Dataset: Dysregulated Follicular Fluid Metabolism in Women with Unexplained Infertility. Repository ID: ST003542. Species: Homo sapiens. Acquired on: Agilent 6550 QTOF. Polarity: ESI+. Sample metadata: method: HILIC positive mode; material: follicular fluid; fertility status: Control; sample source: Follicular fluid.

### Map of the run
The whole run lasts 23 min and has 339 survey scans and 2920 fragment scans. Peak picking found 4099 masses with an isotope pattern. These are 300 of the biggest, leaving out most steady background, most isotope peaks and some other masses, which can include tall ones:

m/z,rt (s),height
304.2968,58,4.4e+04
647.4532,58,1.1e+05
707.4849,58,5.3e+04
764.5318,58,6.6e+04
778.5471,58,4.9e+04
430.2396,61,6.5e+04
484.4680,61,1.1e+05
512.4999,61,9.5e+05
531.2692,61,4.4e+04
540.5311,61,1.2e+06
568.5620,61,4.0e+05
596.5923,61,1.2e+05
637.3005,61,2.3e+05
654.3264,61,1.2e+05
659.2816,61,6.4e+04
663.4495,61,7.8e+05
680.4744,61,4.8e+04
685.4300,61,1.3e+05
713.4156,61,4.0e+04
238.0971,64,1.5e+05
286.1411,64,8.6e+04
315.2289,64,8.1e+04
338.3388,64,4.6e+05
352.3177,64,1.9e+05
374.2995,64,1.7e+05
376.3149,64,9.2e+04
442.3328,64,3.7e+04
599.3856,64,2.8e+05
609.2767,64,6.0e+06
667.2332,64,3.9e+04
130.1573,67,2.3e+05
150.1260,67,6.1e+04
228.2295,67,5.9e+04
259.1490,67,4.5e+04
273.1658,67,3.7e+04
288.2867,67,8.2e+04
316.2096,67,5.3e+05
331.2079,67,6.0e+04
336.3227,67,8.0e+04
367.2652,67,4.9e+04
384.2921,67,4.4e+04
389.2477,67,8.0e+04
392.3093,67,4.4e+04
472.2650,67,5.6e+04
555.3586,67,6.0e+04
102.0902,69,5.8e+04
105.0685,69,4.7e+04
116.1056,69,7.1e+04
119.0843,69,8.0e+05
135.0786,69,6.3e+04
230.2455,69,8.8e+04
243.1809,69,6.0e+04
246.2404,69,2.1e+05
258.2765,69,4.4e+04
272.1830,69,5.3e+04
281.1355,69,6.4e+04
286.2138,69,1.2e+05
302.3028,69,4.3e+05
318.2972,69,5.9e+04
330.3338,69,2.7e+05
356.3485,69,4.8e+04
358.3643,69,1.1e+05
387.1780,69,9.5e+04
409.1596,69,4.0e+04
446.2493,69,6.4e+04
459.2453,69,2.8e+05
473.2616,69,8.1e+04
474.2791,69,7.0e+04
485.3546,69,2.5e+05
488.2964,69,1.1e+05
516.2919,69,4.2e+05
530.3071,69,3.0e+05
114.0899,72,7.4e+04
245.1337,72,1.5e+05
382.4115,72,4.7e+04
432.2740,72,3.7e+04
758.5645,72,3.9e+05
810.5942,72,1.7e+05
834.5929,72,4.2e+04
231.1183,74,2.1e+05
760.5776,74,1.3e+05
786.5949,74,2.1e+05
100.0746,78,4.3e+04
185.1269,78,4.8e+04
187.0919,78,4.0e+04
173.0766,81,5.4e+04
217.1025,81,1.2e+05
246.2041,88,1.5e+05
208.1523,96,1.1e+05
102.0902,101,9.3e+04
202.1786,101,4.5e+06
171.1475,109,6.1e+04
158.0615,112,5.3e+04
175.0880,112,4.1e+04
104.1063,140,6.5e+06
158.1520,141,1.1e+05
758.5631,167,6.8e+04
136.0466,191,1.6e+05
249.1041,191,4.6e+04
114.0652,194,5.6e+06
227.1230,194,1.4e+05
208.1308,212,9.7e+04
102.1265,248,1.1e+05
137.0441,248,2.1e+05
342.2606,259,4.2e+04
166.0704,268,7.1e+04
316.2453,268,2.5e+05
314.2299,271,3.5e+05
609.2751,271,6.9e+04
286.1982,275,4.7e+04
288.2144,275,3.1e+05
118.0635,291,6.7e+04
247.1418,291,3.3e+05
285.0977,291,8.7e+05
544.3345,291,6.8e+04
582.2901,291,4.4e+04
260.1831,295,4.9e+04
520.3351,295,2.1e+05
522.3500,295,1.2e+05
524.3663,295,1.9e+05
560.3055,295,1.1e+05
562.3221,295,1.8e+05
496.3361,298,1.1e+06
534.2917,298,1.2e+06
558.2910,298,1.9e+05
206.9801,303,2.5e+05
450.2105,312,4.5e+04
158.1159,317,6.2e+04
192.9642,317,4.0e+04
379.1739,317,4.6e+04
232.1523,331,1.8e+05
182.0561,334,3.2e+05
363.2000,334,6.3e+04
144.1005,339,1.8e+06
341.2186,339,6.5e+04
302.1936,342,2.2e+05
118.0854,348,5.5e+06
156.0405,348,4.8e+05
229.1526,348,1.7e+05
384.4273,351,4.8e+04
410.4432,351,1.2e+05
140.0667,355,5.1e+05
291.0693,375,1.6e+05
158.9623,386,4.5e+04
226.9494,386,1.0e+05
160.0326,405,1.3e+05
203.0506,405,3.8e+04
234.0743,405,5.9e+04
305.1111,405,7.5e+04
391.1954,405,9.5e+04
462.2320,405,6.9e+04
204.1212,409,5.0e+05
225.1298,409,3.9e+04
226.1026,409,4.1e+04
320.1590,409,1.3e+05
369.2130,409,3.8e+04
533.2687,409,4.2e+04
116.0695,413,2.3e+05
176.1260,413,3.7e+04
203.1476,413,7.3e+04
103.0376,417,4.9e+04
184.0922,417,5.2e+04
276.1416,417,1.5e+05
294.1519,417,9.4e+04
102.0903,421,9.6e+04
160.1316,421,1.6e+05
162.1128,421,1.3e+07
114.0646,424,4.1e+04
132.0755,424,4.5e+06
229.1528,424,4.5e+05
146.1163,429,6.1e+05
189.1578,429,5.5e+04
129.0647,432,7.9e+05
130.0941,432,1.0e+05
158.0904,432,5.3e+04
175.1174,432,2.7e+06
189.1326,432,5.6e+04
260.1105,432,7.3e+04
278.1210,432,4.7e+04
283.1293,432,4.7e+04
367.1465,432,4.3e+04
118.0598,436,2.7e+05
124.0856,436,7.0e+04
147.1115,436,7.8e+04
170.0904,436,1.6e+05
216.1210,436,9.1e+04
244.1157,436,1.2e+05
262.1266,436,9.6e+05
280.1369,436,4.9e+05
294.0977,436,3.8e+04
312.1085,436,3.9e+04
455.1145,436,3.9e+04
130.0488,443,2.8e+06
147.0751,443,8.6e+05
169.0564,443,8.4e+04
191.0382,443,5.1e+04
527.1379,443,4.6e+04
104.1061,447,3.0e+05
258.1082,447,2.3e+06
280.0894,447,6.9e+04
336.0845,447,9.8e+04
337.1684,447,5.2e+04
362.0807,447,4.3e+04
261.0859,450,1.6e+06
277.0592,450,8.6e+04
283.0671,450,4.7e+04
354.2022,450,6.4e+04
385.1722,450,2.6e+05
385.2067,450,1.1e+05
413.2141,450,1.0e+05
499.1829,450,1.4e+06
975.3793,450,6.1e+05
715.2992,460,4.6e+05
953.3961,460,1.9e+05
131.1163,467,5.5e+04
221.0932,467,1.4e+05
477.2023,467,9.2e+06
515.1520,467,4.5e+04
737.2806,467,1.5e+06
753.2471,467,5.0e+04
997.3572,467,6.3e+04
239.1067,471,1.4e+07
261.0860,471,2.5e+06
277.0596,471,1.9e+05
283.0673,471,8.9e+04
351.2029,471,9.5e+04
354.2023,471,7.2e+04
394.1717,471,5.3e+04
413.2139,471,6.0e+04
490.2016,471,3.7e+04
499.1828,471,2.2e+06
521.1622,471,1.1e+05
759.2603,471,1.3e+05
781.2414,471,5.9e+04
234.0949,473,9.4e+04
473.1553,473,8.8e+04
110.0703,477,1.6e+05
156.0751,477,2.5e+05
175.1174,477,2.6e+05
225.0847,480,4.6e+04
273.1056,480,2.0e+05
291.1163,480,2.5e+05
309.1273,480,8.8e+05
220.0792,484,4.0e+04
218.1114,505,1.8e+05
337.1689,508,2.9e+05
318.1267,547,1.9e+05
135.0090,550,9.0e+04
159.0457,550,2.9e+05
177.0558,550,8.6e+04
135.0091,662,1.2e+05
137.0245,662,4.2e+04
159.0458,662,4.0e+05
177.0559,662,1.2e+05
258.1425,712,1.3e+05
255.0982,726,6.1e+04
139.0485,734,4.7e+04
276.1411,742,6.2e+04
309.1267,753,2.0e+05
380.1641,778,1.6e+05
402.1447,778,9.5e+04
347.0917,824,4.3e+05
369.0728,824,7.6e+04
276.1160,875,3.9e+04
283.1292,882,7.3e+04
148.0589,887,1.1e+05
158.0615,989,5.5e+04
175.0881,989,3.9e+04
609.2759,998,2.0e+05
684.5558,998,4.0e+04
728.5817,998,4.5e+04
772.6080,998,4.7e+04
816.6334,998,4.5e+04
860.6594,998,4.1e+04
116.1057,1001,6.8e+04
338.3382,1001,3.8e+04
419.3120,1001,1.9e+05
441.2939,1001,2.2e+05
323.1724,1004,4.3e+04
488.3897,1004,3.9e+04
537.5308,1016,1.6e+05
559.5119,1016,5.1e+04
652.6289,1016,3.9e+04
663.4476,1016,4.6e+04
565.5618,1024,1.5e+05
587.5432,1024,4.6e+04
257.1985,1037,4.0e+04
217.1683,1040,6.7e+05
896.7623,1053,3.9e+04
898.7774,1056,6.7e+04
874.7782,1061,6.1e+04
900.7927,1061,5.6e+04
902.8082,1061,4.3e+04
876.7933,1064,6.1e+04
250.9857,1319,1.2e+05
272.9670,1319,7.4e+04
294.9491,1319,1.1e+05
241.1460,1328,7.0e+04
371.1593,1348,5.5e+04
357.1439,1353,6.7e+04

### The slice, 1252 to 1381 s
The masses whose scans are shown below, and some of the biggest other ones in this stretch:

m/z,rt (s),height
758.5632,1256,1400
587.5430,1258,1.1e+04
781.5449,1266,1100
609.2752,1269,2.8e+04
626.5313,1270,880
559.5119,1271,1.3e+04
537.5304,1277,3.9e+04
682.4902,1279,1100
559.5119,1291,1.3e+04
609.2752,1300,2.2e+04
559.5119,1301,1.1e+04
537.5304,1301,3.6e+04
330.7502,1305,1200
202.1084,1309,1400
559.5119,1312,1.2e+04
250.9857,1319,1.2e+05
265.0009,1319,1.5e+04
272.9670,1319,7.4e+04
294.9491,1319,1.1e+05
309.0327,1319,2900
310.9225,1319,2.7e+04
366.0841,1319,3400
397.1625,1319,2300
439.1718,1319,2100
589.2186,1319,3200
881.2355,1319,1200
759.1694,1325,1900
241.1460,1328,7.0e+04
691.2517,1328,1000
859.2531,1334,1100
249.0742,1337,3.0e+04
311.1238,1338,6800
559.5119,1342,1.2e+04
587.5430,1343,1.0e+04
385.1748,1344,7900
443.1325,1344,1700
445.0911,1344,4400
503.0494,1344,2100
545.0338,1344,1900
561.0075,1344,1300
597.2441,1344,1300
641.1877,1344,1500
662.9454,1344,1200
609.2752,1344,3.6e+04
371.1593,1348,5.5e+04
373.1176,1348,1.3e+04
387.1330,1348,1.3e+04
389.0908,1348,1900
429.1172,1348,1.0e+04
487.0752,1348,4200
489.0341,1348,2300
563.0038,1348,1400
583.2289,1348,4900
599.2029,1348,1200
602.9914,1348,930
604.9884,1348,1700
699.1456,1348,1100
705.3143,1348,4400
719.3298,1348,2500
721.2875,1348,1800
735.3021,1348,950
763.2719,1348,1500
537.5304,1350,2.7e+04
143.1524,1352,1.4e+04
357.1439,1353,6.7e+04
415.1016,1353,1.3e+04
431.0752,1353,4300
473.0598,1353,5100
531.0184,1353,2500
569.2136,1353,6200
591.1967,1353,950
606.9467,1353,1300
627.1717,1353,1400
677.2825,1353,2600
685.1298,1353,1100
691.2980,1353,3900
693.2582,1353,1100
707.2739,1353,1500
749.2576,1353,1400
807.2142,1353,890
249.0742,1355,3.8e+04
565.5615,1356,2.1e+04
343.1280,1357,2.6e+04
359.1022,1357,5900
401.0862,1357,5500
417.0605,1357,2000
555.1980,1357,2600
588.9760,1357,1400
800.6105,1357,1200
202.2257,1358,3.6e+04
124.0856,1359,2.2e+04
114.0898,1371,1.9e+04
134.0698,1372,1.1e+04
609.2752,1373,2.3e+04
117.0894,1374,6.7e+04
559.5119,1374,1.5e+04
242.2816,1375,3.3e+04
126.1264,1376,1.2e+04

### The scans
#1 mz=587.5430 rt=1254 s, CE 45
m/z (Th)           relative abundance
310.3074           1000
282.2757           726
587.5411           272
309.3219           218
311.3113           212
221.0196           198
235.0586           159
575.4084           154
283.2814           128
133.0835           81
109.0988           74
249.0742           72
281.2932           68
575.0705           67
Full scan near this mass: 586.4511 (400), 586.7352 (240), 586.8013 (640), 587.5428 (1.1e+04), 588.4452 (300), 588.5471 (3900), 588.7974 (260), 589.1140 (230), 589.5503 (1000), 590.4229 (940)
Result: Tentatively N-[2-(hexadecanoylamino)ethyl]octadecanamide, CCCCCCCCCCCCCCCCCC(=O)NCCNC(=O)CCCCCCCCCCCCCCC or a related isomer (C36H72N2O2, [M+Na]+). This ion alone may not settle the call. Estimated probability 0.69.
Annotated peaks:
- 587.5411: C36H72N2NaO2+ (precursor)
- 310.3074: C20H40NO+
- 282.2757: C18H36NO+
- 281.2932: C18H37N2+

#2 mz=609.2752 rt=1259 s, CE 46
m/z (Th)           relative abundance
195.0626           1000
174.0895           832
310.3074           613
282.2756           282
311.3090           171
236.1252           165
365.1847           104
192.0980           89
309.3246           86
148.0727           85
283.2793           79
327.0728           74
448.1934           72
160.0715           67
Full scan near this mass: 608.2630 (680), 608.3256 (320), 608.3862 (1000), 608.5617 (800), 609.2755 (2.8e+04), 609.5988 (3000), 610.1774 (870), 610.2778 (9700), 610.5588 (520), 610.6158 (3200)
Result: Reserpine, COC(=O)C1C2CC3c4[nH]c5cc(OC)ccc5c4CCN3CC2CC(OC(=O)c2cc(OC)c(OC)c(OC)c2)C1OC or a close isomer (C33H40N2O9, [M+H]+). Estimated probability 0.97.
Annotated peaks:
- 448.1934: C23H30NO8+
- 365.1847: C22H25N2O3+
- 327.0728: C20H11N2O3+
- 236.1252: C13H18NO3+
- 195.0626: C10H11O4+
- 174.0895: C11H12NO+
Ranked candidates for C33H40N2O9 [M+H]+:
- Reserpine, COC(=O)C1C2CC3c4[nH]c5cc(OC)ccc5c4CCN3CC2CC(OC(=O)c2cc(OC)c(OC)c(OC)c2)C1OC (0.49)
- Methoserpidine, COC(=O)C1C2CC3c4[nH]c5ccc(OC)cc5c4CCN3CC2CC(OC(=O)c2cc(OC)c(OC)c(OC)c2)C1OC (0.12)
- not listed (0.39)

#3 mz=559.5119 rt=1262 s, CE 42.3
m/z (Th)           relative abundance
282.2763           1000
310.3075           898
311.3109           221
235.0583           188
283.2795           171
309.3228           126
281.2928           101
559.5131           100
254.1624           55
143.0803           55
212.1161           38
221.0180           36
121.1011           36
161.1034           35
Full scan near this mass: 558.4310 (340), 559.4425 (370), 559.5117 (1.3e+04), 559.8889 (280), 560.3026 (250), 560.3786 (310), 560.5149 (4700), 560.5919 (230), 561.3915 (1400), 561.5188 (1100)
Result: C34H68N2NaO2+; most likely C34H68N2O2 as [M+Na]+. No structure assigned. This ion alone may not settle the call. Estimated probability 0.92.
Annotated peaks:
- 559.5131: C34H68N2NaO2+ (precursor)
- 310.3075: C20H40NO+
- 309.3228: C20H41N2+
- 282.2763: C18H36NO+
- 281.2928: C18H37N2+
- 143.0803: C6H11N2O2+

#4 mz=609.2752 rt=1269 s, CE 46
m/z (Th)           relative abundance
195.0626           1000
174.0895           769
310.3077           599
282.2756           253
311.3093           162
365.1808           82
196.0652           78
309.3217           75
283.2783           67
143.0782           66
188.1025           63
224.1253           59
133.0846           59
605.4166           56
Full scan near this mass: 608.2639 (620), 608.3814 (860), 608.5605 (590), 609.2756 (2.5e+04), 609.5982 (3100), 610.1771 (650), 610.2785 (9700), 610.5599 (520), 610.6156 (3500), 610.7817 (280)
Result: Reserpine, COC(=O)C1C2CC3c4[nH]c5cc(OC)ccc5c4CCN3CC2CC(OC(=O)c2cc(OC)c(OC)c(OC)c2)C1OC or a close isomer (C33H40N2O9, [M+H]+). Estimated probability 0.97.
Annotated peaks:
- 224.1253: C12H18NO3+
- 195.0626: C10H11O4+
- 174.0895: C11H12NO+
Ranked candidates for C33H40N2O9 [M+H]+:
- Reserpine, COC(=O)C1C2CC3c4[nH]c5cc(OC)ccc5c4CCN3CC2CC(OC(=O)c2cc(OC)c(OC)c(OC)c2)C1OC (0.49)
- Methoserpidine, COC(=O)C1C2CC3c4[nH]c5ccc(OC)cc5c4CCN3CC2CC(OC(=O)c2cc(OC)c(OC)c(OC)c2)C1OC (0.12)
- not listed (0.39)

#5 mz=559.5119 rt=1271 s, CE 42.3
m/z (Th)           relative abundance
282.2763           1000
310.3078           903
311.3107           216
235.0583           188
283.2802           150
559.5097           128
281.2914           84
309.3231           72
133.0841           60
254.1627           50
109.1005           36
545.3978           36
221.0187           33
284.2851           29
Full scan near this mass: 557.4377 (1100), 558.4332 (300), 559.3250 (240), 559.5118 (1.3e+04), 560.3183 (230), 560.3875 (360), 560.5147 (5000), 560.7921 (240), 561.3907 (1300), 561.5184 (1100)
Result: C34H68N2NaO2+; most likely C34H68N2O2 as [M+Na]+. No structure assigned. This ion alone may not settle the call. Estimated probability 0.92.
Annotated peaks:
- 559.5097: C34H68N2NaO2+ (precursor)
- 310.3078: C20H40NO+
- 309.3231: C20H41N2+
- 282.2763: C18H36NO+
- 281.2914: C18H37N2+

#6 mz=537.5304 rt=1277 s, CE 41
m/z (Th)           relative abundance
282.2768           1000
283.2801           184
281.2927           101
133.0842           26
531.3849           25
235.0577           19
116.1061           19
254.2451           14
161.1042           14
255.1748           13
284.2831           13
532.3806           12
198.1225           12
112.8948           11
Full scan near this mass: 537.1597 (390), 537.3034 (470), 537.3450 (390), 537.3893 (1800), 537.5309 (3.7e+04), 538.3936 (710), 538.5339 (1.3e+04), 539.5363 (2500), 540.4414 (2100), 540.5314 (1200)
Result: The ion is C34H69N2O2+. Estimated probability 1.00.
Annotated peaks:
- 282.2768: C18H36NO+
- 281.2927: C18H37N2+

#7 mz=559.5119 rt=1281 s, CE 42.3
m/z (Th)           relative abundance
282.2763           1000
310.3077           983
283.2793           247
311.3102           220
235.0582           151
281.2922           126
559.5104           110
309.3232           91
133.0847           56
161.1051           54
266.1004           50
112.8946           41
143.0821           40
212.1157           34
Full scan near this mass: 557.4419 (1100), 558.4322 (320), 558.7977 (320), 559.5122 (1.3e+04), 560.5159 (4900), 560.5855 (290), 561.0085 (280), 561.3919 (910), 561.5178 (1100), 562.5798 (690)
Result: C34H68N2NaO2+; most likely C34H68N2O2 as [M+Na]+. No structure assigned. This ion alone may not settle the call. Estimated probability 0.92.
Annotated peaks:
- 559.5104: C34H68N2NaO2+ (precursor)
- 310.3077: C20H40NO+
- 309.3232: C20H41N2+
- 282.2763: C18H36NO+
- 281.2922: C18H37N2+

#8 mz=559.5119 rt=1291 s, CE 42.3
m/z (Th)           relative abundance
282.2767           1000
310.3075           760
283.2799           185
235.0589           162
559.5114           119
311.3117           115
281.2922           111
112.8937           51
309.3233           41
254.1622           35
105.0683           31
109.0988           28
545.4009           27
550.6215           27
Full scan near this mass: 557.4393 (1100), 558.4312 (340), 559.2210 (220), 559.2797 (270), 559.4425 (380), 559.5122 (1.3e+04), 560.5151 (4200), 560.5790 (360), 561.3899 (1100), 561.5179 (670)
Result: C34H68N2NaO2+; most likely C34H68N2O2 as [M+Na]+. No structure assigned. This ion alone may not settle the call. Estimated probability 0.92.
Annotated peaks:
- 559.5114: C34H68N2NaO2+ (precursor)
- 310.3075: C20H40NO+
- 309.3233: C20H41N2+
- 282.2767: C18H36NO+
- 281.2922: C18H37N2+

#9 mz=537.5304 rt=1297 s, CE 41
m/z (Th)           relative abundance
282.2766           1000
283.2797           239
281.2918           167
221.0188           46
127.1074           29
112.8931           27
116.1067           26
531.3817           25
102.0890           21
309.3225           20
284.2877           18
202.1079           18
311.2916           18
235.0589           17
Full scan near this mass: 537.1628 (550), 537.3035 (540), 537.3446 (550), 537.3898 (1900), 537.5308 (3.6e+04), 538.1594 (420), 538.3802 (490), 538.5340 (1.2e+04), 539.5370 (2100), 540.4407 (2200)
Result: The ion is C34H69N2O2+. Estimated probability 1.00.
Annotated peaks:
- 282.2766: C18H36NO+
- 281.2918: C18H37N2+

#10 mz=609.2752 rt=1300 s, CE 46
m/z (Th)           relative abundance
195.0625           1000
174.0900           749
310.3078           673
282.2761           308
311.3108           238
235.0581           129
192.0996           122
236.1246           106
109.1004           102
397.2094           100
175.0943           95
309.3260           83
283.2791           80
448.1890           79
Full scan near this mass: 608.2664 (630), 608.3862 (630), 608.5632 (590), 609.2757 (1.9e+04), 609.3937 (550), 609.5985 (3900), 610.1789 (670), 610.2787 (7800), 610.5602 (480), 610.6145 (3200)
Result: Reserpine, COC(=O)C1C2CC3c4[nH]c5cc(OC)ccc5c4CCN3CC2CC(OC(=O)c2cc(OC)c(OC)c(OC)c2)C1OC or a close isomer (C33H40N2O9, [M+H]+). Estimated probability 0.96.
Annotated peaks:
- 448.1890: C30H26NO3+
- 397.2094: C23H29N2O4+
- 235.0581: C12H11O5+
- 195.0625: C10H11O4+
- 192.0996: C11H14NO2+
- 174.0900: C11H12NO+
- 109.1004: C8H13+
Ranked candidates for C33H40N2O9 [M+H]+:
- Reserpine, COC(=O)C1C2CC3c4[nH]c5cc(OC)ccc5c4CCN3CC2CC(OC(=O)c2cc(OC)c(OC)c(OC)c2)C1OC (0.49)
- Methoserpidine, COC(=O)C1C2CC3c4[nH]c5ccc(OC)cc5c4CCN3CC2CC(OC(=O)c2cc(OC)c(OC)c(OC)c2)C1OC (0.12)
- not listed (0.39)

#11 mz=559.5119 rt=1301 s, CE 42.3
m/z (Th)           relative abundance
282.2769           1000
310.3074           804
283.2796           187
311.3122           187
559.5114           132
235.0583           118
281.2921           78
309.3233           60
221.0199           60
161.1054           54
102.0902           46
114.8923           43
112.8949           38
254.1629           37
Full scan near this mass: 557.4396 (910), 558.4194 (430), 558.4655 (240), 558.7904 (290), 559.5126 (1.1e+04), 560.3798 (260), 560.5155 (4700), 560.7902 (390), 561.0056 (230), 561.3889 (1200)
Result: C34H68N2NaO2+; most likely C34H68N2O2 as [M+Na]+. No structure assigned. This ion alone may not settle the call. Estimated probability 0.92.
Annotated peaks:
- 559.5114: C34H68N2NaO2+ (precursor)
- 310.3074: C20H40NO+
- 309.3233: C20H41N2+
- 282.2769: C18H36NO+
- 281.2921: C18H37N2+
- 102.0902: C5H12NO+

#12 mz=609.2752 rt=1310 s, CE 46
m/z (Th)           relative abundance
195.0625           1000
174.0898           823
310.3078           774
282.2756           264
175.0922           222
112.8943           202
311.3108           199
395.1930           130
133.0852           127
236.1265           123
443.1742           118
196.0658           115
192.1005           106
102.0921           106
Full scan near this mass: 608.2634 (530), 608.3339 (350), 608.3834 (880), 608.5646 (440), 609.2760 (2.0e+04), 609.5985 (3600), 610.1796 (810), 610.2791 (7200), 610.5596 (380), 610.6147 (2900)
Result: Reserpine, COC(=O)C1C2CC3c4[nH]c5cc(OC)ccc5c4CCN3CC2CC(OC(=O)c2cc(OC)c(OC)c(OC)c2)C1OC or a close isomer (C33H40N2O9, [M+H]+). Estimated probability 0.96.
Annotated peaks:
- 395.1930: C23H27N2O4+
- 236.1265: C13H18NO3+
- 195.0625: C10H11O4+
- 192.1005: C11H14NO2+
- 174.0898: C11H12NO+
Ranked candidates for C33H40N2O9 [M+H]+:
- Reserpine, COC(=O)C1C2CC3c4[nH]c5cc(OC)ccc5c4CCN3CC2CC(OC(=O)c2cc(OC)c(OC)c(OC)c2)C1OC (0.48)
- Methoserpidine, COC(=O)C1C2CC3c4[nH]c5ccc(OC)cc5c4CCN3CC2CC(OC(=O)c2cc(OC)c(OC)c(OC)c2)C1OC (0.12)
- not listed (0.40)

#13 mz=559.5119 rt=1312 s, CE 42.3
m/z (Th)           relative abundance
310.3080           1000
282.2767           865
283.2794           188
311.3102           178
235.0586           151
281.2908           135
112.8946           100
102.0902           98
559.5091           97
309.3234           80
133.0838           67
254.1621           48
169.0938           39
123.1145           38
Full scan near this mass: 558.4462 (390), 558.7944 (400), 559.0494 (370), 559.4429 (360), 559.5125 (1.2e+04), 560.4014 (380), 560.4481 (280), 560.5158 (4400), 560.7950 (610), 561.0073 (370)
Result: C34H68N2NaO2+; most likely C34H68N2O2 as [M+Na]+. No structure assigned. This ion alone may not settle the call. Estimated probability 0.91.
Annotated peaks:
- 559.5091: C34H68N2NaO2+ (precursor)
- 310.3080: C20H40NO+
- 309.3234: C20H41N2+
- 282.2767: C18H36NO+
- 102.0902: C5H12NO+

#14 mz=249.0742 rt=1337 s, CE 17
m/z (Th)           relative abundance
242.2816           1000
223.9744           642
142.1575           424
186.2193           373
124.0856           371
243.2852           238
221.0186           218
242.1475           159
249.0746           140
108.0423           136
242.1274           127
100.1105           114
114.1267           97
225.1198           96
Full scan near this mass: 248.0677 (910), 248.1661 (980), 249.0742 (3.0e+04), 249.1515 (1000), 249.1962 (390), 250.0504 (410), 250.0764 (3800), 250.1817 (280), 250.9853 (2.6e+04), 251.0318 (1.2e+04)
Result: Low-mass fragments fit 124.0856 C6H10N3+, 100.1105 C6H14N+.

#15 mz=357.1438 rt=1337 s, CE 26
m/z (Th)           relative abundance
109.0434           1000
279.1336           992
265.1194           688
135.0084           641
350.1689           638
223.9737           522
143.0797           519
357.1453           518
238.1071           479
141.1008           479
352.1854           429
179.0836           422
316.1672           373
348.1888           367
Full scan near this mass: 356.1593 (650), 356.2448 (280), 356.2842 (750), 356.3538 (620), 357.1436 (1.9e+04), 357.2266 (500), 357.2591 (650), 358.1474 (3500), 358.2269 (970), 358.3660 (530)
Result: Low-mass fragments fit 143.0797 C6H11N2O2+.

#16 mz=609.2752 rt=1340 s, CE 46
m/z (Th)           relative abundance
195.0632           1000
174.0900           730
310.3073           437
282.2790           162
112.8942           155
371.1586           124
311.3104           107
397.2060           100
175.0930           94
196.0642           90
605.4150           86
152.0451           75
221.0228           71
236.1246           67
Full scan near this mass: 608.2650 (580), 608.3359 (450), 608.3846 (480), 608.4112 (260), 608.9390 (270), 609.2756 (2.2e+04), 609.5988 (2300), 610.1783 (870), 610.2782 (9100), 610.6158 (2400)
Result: Reserpine, COC(=O)C1C2CC3c4[nH]c5cc(OC)ccc5c4CCN3CC2CC(OC(=O)c2cc(OC)c(OC)c(OC)c2)C1OC or a close isomer (C33H40N2O9, [M+H]+). Estimated probability 0.96.
Annotated peaks:
- 397.2060: C20H31NO7+•
- 371.1586: C20H23N2O5+
- 195.0632: C10H11O4+
- 174.0900: C11H12NO+
Ranked candidates for C33H40N2O9 [M+H]+:
- Reserpine, COC(=O)C1C2CC3c4[nH]c5cc(OC)ccc5c4CCN3CC2CC(OC(=O)c2cc(OC)c(OC)c(OC)c2)C1OC (0.48)
- Methoserpidine, COC(=O)C1C2CC3c4[nH]c5ccc(OC)cc5c4CCN3CC2CC(OC(=O)c2cc(OC)c(OC)c(OC)c2)C1OC (0.12)
- not listed (0.40)

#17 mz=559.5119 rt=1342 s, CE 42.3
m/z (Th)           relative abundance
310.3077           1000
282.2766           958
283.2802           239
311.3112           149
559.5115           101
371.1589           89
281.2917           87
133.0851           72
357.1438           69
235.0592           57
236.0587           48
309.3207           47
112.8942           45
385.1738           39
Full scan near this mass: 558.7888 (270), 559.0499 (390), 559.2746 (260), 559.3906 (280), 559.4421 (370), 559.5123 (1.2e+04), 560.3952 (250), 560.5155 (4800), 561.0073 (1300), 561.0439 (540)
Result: C34H68N2NaO2+; most likely C34H68N2O2 as [M+Na]+. No structure assigned. This ion alone may not settle the call. Estimated probability 0.92.
Annotated peaks:
- 559.5115: C34H68N2NaO2+ (precursor)
- 310.3077: C20H40NO+
- 282.2766: C18H36NO+
- 281.2917: C18H37N2+

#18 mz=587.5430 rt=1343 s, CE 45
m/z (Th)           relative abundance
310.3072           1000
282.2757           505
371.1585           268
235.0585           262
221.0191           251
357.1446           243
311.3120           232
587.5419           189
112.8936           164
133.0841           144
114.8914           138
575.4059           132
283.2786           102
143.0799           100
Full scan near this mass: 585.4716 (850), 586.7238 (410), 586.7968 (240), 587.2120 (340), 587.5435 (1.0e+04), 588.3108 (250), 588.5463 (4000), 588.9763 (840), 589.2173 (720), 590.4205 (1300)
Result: The ion is C36H72N2NaO2+. This ion alone may not settle the call.

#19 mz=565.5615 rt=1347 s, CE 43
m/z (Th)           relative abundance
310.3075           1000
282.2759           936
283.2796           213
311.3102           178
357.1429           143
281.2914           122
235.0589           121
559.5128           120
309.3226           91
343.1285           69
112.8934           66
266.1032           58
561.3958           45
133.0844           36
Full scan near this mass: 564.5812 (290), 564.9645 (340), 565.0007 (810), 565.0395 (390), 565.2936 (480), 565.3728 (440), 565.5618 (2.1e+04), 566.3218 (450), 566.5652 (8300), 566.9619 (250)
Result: Tentatively N-[2-(hexadecanoylamino)ethyl]octadecanamide, CCCCCCCCCCCCCCCCCC(=O)NCCNC(=O)CCCCCCCCCCCCCCC or a related isomer (C36H72N2O2, [M+H]+). Estimated probability 0.65. Class: Fatty Acyls.
Annotated peaks:
- 310.3075: C20H40NO+
- 309.3226: C20H41N2+
- 282.2759: C18H36NO+
- 281.2914: C18H37N2+

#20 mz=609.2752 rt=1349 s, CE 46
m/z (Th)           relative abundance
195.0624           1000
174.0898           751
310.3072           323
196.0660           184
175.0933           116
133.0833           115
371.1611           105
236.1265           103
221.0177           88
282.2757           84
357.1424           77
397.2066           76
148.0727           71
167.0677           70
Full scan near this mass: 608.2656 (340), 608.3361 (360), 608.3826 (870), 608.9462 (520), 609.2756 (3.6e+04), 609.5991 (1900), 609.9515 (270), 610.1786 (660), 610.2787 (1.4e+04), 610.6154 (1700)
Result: Tentative: Reserpine (C33H40N2O9, [M+H]+), COC(=O)C1C2CC3c4[nH]c5cc(OC)ccc5c4CCN3CC2CC(OC(=O)c2cc(OC)c(OC)c(OC)c2)C1OC, or a close isomer.
Annotated peaks:
- 236.1265: C13H18NO3+
- 195.0624: C10H11O4+
- 174.0898: C11H12NO+

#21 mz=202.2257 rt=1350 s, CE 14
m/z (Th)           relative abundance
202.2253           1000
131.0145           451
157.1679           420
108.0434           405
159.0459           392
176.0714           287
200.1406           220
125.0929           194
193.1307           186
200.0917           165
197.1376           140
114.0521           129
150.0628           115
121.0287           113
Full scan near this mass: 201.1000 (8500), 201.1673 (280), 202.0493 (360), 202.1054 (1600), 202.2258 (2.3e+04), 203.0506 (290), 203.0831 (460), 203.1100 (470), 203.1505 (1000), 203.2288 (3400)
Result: Precursor loses C2H7N to 157.1679. Low-mass fragments fit 157.1679 C9H21N2+.

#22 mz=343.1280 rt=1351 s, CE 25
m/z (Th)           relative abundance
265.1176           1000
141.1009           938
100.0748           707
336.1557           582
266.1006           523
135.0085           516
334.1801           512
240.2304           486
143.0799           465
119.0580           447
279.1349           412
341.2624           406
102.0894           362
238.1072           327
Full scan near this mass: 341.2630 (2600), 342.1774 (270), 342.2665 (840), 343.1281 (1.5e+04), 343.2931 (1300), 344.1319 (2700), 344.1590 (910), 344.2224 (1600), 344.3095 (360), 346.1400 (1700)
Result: Low-mass fragments fit 143.0799 C6H11N2O2+.

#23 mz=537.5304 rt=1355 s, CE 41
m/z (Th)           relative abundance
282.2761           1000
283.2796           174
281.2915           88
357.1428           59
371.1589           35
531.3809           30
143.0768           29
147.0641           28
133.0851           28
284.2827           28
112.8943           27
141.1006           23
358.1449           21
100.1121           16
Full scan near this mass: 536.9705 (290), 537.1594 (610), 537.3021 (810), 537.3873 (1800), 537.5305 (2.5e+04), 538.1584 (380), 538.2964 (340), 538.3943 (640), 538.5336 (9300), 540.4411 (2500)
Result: Tentatively N-[2-(hexadecanoylamino)ethyl]hexadecanamide, CCCCCCCCCCCCCCCC(=O)NCCNC(=O)CCCCCCCCCCCCCCC or a related isomer (C34H68N2O2, [M+H]+). A better scan would help confirm this. Estimated probability 0.61.
Annotated peaks:
- 282.2761: C18H36NO+
- 281.2915: C18H37N2+

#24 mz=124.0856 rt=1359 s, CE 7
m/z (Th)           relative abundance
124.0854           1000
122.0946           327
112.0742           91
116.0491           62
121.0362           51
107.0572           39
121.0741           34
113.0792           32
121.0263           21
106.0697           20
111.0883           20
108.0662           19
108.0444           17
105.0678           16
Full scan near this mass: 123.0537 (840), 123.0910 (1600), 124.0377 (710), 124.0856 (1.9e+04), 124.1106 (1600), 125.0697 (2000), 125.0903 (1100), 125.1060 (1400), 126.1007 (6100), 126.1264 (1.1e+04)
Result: No confident match or formula.

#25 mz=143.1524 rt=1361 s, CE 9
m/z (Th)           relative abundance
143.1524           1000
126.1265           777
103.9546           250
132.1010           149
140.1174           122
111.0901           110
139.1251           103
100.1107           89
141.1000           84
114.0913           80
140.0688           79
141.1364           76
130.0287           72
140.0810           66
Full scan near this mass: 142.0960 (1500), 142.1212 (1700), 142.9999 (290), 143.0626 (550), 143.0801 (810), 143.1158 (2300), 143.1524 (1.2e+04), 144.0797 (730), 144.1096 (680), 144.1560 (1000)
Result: Precursor loses NH3 to 126.1265. Low-mass fragments fit 126.1265 C8H16N+, 100.1107 C6H14N+.

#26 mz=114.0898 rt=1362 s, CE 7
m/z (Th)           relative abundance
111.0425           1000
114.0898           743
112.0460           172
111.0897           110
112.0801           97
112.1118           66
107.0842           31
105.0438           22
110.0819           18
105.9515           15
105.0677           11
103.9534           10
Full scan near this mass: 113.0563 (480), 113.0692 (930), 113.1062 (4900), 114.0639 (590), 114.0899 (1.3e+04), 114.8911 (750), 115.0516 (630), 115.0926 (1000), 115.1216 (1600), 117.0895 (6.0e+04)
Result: Best ion formula, uncertain: C6H12NO+. Possibly formed in the source. Some main peaks are unassigned, so the spectrum may be mixed.

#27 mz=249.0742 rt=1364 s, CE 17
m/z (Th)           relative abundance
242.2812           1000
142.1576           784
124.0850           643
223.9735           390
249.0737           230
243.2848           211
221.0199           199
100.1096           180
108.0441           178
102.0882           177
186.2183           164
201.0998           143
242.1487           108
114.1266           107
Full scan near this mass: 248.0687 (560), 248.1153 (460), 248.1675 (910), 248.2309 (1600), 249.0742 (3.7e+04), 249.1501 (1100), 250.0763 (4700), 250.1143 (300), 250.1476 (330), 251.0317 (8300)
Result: Low-mass fragments fit 124.0850 C6H10N3+, 108.0441 C6H6NO+.

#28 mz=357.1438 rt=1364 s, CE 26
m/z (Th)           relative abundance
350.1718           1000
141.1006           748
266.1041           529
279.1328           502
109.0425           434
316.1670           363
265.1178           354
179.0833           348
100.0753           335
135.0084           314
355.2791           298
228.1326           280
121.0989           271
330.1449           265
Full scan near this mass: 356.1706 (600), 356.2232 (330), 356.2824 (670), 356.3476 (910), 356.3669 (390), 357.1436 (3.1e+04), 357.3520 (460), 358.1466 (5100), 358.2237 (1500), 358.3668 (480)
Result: Low-mass fragments fit 100.0753 C5H10NO+.

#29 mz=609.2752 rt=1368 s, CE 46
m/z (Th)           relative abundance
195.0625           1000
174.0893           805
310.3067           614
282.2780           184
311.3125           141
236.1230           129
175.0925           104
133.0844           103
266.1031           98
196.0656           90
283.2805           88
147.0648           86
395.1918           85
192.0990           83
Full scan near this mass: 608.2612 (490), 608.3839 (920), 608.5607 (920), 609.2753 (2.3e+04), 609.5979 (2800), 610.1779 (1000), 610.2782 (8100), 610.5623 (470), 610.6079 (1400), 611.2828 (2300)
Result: Reserpine, COC(=O)C1C2CC3c4[nH]c5cc(OC)ccc5c4CCN3CC2CC(OC(=O)c2cc(OC)c(OC)c(OC)c2)C1OC or a close isomer (C33H40N2O9, [M+H]+). Estimated probability 0.96.
Annotated peaks:
- 395.1918: C23H27N2O4+
- 195.0625: C10H11O4+
- 174.0893: C11H12NO+
- 147.0648: C6H11O4+
Ranked candidates for C33H40N2O9 [M+H]+:
- Reserpine, COC(=O)C1C2CC3c4[nH]c5cc(OC)ccc5c4CCN3CC2CC(OC(=O)c2cc(OC)c(OC)c(OC)c2)C1OC (0.49)
- Methoserpidine, COC(=O)C1C2CC3c4[nH]c5ccc(OC)cc5c4CCN3CC2CC(OC(=O)c2cc(OC)c(OC)c(OC)c2)C1OC (0.12)
- not listed (0.39)

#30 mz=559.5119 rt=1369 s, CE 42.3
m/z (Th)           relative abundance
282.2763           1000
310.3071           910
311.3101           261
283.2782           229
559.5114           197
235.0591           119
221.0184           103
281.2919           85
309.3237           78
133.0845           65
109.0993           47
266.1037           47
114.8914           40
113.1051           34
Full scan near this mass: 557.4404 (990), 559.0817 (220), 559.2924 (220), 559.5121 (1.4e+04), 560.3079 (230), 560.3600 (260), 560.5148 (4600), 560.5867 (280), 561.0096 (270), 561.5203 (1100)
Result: C34H68N2NaO2+; most likely C34H68N2O2 as [M+Na]+. No structure assigned. This ion alone may not settle the call. Estimated probability 0.92.
Annotated peaks:
- 559.5114: C34H68N2NaO2+ (precursor)
- 310.3071: C20H40NO+
- 309.3237: C20H41N2+
- 282.2763: C18H36NO+
- 281.2919: C18H37N2+
- 109.0993: C8H13+

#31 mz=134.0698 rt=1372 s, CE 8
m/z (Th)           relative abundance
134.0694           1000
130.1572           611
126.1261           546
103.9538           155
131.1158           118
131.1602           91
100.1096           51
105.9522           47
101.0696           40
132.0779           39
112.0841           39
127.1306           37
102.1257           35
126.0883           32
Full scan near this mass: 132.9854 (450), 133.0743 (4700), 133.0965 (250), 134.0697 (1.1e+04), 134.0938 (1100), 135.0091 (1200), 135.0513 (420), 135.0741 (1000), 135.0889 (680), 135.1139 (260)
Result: No annotation.

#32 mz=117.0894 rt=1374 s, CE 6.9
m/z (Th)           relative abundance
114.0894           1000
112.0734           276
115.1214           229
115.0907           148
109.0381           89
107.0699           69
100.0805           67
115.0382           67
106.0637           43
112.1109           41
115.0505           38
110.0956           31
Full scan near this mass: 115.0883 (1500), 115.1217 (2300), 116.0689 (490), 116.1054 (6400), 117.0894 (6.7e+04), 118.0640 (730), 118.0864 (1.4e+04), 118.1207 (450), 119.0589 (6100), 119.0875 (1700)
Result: No confident match or formula.

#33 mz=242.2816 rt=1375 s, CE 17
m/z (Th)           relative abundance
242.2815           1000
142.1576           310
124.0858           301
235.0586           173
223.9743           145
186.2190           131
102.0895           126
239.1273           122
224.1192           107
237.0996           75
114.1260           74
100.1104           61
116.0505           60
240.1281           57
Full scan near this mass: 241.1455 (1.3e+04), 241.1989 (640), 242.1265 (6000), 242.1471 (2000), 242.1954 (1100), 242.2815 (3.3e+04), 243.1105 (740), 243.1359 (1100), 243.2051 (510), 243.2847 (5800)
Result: Best ion formula, uncertain: C16H36N+.

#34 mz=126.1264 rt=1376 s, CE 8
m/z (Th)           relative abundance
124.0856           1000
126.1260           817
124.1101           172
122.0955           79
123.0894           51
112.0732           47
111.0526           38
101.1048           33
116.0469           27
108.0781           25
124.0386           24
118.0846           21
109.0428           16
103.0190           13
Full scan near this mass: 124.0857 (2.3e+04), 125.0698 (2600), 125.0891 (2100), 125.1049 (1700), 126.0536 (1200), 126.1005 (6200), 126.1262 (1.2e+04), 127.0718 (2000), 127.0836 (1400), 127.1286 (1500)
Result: Low-mass fragments fit 124.1101 C8H14N+.

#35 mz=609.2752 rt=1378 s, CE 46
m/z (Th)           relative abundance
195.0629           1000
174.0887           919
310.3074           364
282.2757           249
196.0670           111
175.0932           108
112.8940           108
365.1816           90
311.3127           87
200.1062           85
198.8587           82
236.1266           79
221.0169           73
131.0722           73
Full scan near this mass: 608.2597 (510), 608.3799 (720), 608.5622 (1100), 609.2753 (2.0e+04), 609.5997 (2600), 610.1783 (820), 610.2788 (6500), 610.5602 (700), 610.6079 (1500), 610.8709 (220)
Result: Reserpine, COC(=O)C1C2CC3c4[nH]c5cc(OC)ccc5c4CCN3CC2CC(OC(=O)c2cc(OC)c(OC)c(OC)c2)C1OC or a close isomer (C33H40N2O9, [M+H]+).

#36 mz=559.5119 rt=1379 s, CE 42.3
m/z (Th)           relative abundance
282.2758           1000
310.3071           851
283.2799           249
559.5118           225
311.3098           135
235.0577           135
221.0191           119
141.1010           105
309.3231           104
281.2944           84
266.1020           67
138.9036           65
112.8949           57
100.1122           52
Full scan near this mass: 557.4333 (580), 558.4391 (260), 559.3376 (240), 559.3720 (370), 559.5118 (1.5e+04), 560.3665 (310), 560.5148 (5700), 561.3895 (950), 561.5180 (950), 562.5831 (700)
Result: C34H68N2NaO2+; most likely C34H68N2O2 as [M+Na]+. No structure assigned. This ion alone may not settle the call. Estimated probability 0.92.
Annotated peaks:
- 559.5118: C34H68N2NaO2+ (precursor)
- 310.3071: C20H40NO+
- 309.3231: C20H41N2+
- 282.2758: C18H36NO+
- 281.2944: C18H37N2+
- 141.1010: C7H13N2O+
- 100.1122: C6H14N+

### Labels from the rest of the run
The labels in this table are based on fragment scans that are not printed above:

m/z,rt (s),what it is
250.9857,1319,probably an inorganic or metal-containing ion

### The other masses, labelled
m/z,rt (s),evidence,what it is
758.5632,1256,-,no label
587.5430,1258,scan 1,"tentatively N-[2-(hexadecanoylamino)ethyl]octadecanamide or an isomer, C36H72N2O2 [M+Na]+, usually a lab contaminant"
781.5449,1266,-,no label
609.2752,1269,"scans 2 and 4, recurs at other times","Reserpine or an isomer, C33H40N2O9 [M+H]+, often an added standard (perhaps background, or a peak's tail)"
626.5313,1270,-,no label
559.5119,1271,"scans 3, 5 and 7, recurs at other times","probably C34H68N2O2 [M+Na]+ (perhaps background, or a peak's tail)"
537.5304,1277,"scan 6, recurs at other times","C34H69N2O2+ (perhaps background, or a peak's tail)"
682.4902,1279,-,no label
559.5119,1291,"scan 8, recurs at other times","probably C34H68N2O2 [M+Na]+ (perhaps background, or a peak's tail)"
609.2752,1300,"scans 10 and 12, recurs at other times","Reserpine or an isomer, C33H40N2O9 [M+H]+, often an added standard (perhaps background, or a peak's tail)"
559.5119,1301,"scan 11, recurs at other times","probably C34H68N2O2 [M+Na]+ (perhaps background, or a peak's tail)"
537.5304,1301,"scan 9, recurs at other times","C34H69N2O2+ (perhaps background, or a peak's tail)"
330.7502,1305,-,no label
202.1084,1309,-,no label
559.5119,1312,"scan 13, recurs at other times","probably C34H68N2O2 [M+Na]+ (perhaps background, or a peak's tail)"
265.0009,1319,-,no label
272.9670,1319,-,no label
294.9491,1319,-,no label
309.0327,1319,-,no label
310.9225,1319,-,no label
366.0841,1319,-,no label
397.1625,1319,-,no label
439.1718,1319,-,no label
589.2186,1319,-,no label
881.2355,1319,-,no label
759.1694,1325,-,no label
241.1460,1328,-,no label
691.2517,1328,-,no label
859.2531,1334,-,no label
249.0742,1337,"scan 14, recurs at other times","no label (perhaps background, or a peak's tail)"
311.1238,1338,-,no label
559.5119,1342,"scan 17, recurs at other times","probably C34H68N2O2 [M+Na]+ (perhaps background, or a peak's tail)"
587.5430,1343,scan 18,probably C36H72N2NaO2+
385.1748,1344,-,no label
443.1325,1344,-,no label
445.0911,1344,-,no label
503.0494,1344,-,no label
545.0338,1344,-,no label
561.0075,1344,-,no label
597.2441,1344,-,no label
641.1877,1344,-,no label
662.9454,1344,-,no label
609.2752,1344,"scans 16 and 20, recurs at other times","Reserpine or an isomer, C33H40N2O9 [M+H]+, often an added standard (perhaps background, or a peak's tail)"
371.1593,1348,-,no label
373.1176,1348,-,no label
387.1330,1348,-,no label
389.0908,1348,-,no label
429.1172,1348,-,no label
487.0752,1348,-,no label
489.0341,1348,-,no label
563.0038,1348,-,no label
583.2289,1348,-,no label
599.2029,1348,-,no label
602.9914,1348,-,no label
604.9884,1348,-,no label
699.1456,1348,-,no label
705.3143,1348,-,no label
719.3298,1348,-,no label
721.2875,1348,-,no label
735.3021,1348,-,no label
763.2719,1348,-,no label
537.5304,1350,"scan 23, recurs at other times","tentatively N-[2-(hexadecanoylamino)ethyl]hexadecanamide or an isomer, C34H68N2O2 [M+H]+, usually a lab contaminant (perhaps background, or a peak's tail)"
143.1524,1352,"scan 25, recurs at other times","no label (perhaps background, or a peak's tail)"
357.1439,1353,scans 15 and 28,no label
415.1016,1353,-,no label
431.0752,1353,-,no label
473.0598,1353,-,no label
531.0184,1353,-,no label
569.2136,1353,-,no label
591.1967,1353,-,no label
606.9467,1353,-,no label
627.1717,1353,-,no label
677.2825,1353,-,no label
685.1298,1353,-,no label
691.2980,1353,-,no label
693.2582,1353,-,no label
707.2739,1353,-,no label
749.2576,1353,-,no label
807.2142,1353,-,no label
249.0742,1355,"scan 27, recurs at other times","no label (perhaps background, or a peak's tail)"
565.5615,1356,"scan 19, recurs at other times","tentatively N-[2-(hexadecanoylamino)ethyl]octadecanamide or an isomer, C36H72N2O2 [M+H]+, usually a lab contaminant (perhaps background, or a peak's tail)"
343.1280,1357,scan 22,no label
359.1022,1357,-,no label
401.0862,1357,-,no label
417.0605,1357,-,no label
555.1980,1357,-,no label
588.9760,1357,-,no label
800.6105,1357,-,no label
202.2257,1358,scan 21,no label
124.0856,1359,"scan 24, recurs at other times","no label (perhaps background, or a peak's tail)"
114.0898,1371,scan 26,tentatively C6H12NO+ (the spectrum may be mixed)
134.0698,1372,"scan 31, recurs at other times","no label (perhaps background, or a peak's tail)"
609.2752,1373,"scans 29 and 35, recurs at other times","Reserpine or an isomer, C33H40N2O9 [M+H]+, often an added standard (perhaps background, or a peak's tail)"
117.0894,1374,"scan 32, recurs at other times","no label (perhaps background, or a peak's tail)"
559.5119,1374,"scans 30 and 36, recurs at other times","probably C34H68N2O2 [M+Na]+ (perhaps background, or a peak's tail)"
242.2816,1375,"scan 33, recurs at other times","tentatively C16H36N+ (perhaps background, or a peak's tail)"
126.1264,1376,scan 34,no label